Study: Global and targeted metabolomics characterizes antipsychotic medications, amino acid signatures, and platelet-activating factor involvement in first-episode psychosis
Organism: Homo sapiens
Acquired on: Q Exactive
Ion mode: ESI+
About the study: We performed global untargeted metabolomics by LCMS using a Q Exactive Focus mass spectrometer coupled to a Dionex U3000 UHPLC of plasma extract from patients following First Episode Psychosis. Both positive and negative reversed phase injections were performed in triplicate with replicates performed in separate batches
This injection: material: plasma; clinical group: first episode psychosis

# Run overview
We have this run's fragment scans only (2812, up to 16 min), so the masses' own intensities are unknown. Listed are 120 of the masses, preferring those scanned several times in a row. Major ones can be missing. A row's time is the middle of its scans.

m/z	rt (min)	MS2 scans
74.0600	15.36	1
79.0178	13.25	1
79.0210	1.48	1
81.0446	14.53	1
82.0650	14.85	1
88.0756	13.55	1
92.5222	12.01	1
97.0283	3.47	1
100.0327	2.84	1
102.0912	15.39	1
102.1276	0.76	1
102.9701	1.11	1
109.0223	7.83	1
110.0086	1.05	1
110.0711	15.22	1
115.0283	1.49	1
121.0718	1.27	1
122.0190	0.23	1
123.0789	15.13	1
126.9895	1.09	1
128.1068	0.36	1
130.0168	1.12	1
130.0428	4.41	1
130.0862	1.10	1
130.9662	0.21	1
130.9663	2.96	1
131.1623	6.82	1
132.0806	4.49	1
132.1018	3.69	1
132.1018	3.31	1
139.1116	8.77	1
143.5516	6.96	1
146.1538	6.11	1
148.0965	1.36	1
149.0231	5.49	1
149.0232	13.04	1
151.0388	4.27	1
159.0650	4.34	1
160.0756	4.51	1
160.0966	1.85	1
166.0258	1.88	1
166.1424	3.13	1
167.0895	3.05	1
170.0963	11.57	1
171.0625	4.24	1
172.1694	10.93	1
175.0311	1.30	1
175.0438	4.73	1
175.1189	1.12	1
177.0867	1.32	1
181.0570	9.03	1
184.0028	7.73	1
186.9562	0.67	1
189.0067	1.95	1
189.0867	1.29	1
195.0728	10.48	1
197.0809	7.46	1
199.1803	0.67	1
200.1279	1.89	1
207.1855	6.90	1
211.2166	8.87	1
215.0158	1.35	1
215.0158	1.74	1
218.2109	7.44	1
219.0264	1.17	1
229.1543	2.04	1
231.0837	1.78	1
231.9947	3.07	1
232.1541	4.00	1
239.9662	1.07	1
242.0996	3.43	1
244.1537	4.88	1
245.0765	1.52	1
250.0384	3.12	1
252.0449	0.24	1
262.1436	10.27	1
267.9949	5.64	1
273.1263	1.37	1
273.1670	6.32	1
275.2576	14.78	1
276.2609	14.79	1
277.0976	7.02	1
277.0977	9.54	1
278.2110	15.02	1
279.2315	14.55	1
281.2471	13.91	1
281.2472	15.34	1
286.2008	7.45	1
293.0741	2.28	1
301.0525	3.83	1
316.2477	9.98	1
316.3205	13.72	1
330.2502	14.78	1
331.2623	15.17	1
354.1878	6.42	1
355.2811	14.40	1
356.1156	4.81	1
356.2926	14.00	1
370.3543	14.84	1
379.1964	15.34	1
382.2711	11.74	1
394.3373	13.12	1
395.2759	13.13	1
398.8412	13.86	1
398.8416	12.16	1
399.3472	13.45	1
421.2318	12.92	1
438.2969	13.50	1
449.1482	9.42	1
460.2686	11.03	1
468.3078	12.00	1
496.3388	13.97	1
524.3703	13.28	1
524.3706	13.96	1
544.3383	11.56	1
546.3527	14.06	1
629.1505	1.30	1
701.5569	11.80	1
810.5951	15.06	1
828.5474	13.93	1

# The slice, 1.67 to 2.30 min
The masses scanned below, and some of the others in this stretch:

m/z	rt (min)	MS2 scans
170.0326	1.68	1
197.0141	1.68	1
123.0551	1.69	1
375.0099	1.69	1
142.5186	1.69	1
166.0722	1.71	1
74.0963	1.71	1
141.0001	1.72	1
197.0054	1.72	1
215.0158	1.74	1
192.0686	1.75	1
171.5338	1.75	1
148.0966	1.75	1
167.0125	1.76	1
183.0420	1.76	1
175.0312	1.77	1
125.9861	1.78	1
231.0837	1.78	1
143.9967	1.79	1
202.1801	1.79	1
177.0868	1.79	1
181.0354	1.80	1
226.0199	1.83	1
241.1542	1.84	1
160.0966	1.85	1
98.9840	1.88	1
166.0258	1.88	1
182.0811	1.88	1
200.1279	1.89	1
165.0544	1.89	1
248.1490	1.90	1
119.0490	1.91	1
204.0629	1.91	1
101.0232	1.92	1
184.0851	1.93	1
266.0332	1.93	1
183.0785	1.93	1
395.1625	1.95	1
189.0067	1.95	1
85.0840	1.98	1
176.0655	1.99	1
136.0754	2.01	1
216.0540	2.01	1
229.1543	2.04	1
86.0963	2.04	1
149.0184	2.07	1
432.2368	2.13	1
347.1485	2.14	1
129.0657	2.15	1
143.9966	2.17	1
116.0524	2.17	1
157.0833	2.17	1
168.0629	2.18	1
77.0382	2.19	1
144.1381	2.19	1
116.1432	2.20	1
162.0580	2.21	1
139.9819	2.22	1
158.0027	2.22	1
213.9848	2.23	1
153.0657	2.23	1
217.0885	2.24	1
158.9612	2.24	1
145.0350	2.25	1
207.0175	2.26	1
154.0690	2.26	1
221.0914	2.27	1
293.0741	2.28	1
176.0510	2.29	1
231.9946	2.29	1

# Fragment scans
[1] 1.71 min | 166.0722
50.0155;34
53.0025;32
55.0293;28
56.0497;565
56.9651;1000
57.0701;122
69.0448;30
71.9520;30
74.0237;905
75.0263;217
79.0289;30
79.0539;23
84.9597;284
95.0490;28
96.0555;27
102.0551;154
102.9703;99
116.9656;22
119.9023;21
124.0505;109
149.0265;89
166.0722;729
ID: Best ion formula, uncertain: C6H8N5O+. The call may need more than this one scan.

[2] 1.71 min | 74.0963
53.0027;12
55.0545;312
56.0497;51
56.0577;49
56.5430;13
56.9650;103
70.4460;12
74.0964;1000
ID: Best ion formula, uncertain: C4H12N+.

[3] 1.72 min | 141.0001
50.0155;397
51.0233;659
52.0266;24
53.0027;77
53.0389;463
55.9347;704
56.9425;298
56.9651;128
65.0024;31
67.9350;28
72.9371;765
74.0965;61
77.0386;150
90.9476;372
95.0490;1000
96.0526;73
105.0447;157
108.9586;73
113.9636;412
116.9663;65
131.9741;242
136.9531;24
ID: Assigned ions: 77.0386 C6H5+, 53.0389 C4H5+, 51.0233 C4H3+. The ion is C6H5O2S+. Much of the strong signal is not assigned to this ion.

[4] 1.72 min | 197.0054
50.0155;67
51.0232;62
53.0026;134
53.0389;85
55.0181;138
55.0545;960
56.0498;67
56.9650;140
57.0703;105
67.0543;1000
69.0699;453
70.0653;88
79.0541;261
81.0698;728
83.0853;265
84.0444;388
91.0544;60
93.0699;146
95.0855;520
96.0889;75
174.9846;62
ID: Best ion formula, uncertain: C6H6NaO6+. Another ion of the same compound would help confirm this.

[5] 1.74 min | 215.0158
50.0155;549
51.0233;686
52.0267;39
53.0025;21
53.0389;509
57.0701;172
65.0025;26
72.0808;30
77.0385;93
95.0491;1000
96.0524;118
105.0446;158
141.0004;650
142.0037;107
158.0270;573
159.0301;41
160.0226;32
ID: Best ion formula, uncertain: C6H8NaO7+. Another ion of the same compound would help confirm this.

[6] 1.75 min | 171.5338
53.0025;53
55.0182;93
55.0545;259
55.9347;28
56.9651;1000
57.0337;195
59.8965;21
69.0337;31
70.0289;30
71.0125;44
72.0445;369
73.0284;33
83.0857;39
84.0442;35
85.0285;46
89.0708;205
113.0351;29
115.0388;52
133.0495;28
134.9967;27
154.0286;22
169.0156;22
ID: No formula scored well. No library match.

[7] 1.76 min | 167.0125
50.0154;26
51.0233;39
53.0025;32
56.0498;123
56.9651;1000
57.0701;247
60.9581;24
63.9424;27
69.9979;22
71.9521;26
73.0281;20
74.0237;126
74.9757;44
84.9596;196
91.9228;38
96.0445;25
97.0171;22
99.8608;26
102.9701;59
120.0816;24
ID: Reads as calcium adduct ion (CaC5H7N2O2+).

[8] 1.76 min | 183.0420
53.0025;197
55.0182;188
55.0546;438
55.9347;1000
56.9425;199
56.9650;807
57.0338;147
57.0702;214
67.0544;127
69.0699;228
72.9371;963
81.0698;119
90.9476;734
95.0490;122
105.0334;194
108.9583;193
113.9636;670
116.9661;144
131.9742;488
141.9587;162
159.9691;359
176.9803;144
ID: Reads as iron adduct ion (FeC3H15N2O3+).

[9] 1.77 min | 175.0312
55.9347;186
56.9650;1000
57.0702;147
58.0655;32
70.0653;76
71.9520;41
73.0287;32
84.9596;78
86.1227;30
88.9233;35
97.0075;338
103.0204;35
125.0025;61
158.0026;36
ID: No formula scored well. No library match.

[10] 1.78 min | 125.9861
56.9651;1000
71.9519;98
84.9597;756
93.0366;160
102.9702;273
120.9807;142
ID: Reads as inorganic or metal-containing ion.

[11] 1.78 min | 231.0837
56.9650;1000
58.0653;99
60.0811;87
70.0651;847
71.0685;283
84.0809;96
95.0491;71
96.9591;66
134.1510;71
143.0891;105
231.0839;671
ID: By mass alone: 95.0491 C6H7O+, 84.0809 C5H10N+, 70.0651 C4H8N+, 60.0811 C3H10N+, 58.0653 C3H8N+. Commonly read as 70.0651 (proline immonium), though other structures fit. No formula scored well. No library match.

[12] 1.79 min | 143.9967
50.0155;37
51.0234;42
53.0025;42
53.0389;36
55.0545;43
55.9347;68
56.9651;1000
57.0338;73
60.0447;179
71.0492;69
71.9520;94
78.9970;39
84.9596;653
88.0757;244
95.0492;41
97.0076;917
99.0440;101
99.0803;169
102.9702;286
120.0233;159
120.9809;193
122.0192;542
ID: No formula scored well. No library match.

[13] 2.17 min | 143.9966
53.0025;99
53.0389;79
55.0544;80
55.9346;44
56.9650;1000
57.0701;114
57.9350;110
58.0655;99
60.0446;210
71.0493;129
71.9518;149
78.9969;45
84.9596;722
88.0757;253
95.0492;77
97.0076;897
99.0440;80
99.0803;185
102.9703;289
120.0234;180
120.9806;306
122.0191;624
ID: No formula scored well. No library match.

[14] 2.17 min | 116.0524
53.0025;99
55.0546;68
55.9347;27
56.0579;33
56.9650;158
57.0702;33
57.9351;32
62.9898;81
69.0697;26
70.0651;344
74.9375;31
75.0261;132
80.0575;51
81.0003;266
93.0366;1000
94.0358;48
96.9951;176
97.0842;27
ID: Reads as aluminium adduct ion (AlC3H9N2O+). This scan alone may not settle the call.

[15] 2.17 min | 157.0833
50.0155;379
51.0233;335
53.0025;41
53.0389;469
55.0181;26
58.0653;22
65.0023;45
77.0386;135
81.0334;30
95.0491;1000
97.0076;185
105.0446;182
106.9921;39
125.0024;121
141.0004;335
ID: Best ion formula, uncertain: C6H14NaO3+. The call may need more than this one scan.

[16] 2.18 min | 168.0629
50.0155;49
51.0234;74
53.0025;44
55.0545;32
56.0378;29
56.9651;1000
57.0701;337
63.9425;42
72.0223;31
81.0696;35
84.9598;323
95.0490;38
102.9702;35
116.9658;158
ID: Best ion formula, uncertain: C6H11NNaO3+. Another ion of the same compound would help confirm this. Much of the strong signal is not assigned to this ion.

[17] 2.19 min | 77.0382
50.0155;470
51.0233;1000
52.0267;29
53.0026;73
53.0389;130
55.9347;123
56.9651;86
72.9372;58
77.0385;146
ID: [M+H-H2O]+ of C6H6O; best candidate, uncertain: Phenol, Oc1ccccc1.
Possible structures for C6H6O [M+H-H2O]+ (probability):
  Phenol, Oc1ccccc1 68%
  other 32%

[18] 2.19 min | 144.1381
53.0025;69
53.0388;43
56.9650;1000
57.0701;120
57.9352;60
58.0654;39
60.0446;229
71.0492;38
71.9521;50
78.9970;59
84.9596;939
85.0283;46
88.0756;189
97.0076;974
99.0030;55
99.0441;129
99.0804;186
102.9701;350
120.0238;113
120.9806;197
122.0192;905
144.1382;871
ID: Neutral losses: C2H7N to 99.0804, C4H8 to 88.0756. Best ion formula, uncertain: C8H18NO+. The call may need more than this one scan. Much of the strong signal is not assigned to this ion.

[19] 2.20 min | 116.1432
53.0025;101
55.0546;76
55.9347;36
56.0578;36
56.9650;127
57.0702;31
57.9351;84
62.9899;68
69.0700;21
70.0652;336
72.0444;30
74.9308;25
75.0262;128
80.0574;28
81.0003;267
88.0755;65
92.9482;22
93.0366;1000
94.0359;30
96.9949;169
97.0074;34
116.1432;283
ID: No formula scored well. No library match.

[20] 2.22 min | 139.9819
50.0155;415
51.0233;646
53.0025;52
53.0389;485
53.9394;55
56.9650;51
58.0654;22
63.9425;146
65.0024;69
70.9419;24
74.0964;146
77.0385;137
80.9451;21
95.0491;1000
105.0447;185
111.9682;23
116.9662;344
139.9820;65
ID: No formula scored well. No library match.

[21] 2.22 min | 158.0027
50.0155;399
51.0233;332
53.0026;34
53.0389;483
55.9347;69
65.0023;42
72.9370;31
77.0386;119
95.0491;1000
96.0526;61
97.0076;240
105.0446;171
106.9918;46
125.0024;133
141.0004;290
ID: No formula scored well. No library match.

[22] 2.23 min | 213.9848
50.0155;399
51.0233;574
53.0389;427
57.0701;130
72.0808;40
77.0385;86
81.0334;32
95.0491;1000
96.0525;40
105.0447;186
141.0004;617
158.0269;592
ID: No formula scored well. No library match.

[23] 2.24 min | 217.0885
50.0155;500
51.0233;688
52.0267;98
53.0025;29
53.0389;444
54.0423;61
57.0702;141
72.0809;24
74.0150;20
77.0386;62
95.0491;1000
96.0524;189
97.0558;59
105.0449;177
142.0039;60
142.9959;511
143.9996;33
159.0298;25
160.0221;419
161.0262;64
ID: By mass alone: 95.0491 C6H7O+, 57.0702 C4H9+, 53.0389 C4H5+, 51.0233 C4H3+. No formula scored well. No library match.

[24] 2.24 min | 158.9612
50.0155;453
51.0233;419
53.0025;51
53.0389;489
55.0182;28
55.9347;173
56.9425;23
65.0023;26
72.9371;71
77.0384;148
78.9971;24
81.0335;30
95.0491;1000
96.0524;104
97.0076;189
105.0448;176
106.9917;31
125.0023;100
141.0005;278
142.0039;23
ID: Reads as iron adduct ion (FeC3H5NO3+). This scan alone may not settle the call.

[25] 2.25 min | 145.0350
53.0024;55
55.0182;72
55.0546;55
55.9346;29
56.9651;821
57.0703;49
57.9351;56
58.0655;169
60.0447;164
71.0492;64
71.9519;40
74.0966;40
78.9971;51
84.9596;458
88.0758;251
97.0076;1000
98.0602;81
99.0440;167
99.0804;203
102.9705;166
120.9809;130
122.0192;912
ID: By mass alone: 99.0440 C5H7O2+. No formula scored well. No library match.

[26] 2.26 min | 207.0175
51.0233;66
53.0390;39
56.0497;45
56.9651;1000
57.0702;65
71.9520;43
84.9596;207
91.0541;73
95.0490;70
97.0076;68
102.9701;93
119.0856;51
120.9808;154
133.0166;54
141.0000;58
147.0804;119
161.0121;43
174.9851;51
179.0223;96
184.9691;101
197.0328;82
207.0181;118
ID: Reads as calcium adduct ion (CaC5H11O6+).

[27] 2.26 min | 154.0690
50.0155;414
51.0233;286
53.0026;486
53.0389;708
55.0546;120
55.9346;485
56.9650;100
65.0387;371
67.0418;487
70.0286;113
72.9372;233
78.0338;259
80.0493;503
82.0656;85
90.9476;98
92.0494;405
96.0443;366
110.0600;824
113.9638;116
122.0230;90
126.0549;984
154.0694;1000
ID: Likely N1-Methyl-2-pyridone-5-carboxamide, Cn1cc(C(N)=O)ccc1=O (C7H8N2O2, [M+H]+). Class: Pyridines and derivatives. What was isolated is the M+1 isotope of that ion.

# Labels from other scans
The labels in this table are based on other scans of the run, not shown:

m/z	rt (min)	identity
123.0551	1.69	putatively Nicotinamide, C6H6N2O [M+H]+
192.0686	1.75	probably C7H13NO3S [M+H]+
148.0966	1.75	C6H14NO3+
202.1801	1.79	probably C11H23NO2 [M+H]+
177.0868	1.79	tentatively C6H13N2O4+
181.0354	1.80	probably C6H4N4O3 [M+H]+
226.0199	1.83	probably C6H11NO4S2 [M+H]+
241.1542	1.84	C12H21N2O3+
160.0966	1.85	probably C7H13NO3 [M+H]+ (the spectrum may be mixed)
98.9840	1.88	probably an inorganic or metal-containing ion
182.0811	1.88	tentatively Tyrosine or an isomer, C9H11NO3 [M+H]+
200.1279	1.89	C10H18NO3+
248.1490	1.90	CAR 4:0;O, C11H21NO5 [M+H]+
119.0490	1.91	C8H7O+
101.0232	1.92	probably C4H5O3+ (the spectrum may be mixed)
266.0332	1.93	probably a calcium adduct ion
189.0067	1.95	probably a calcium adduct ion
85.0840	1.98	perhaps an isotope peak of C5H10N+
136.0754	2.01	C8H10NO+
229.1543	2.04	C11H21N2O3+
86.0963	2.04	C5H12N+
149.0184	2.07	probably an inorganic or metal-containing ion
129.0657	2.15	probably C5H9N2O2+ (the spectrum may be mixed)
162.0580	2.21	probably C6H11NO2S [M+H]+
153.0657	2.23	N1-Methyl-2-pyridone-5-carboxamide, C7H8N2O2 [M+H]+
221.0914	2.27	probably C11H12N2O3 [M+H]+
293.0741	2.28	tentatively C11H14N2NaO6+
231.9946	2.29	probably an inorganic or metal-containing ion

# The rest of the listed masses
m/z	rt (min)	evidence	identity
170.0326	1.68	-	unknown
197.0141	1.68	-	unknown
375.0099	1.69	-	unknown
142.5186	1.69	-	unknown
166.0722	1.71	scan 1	tentatively C6H8N5O+
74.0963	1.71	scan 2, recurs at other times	tentatively C4H12N+ (perhaps background, or a peak's tail)
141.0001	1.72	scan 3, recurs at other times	probably C6H5O2S+ (the spectrum may be mixed) (perhaps background, or a peak's tail)
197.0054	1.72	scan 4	tentatively C6H6NaO6+
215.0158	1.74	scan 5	tentatively C6H8NaO7+
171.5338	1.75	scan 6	unknown
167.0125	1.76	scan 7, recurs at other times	probably a calcium adduct ion (perhaps background, or a peak's tail)
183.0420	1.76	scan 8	probably an iron adduct ion
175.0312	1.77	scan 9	unknown
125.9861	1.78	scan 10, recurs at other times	probably an inorganic or metal-containing ion (perhaps background, or a peak's tail)
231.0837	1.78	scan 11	unknown
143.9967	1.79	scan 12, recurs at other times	unknown (perhaps background, or a peak's tail)
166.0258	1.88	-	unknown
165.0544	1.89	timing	probably [M+H-NH3]+ of the molecule that gives 182.0811 (tentatively Tyrosine or an isomer)
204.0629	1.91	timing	probably [M+Na]+ of the molecule that gives 182.0811 (tentatively Tyrosine or an isomer)
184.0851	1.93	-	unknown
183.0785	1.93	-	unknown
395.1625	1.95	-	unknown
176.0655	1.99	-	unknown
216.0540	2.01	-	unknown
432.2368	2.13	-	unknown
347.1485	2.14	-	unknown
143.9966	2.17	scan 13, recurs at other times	unknown (perhaps background, or a peak's tail)
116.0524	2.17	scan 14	probably an aluminium adduct ion
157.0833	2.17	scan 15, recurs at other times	tentatively C6H14NaO3+ (perhaps background, or a peak's tail)
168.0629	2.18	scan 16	tentatively C6H11NNaO3+ (the spectrum may be mixed)
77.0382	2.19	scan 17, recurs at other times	tentatively Phenol, C6H6O [M+H-H2O]+ (perhaps background, or a peak's tail)
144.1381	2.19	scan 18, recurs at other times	tentatively C8H18NO+ (the spectrum may be mixed) (perhaps background, or a peak's tail)
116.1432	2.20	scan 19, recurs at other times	unknown (perhaps background, or a peak's tail)
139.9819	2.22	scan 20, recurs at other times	unknown (perhaps background, or a peak's tail)
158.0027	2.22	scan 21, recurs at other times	unknown (perhaps background, or a peak's tail)
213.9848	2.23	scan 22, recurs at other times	unknown (perhaps background, or a peak's tail)
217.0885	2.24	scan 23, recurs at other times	unknown (perhaps background, or a peak's tail)
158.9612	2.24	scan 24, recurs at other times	probably an iron adduct ion (perhaps background, or a peak's tail)
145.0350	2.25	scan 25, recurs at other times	unknown (perhaps background, or a peak's tail)
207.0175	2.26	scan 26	probably a calcium adduct ion
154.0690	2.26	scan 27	perhaps an isotope peak of C7H9N2O2+
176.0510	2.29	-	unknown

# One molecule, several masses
- At 1.88 min, 3 masses probably come from one molecule, tentatively Tyrosine or an isomer (C9H11NO3): 182.0811 [M+H]+, 204.0629 [M+Na]+ and 165.0544 [M+H-NH3]+.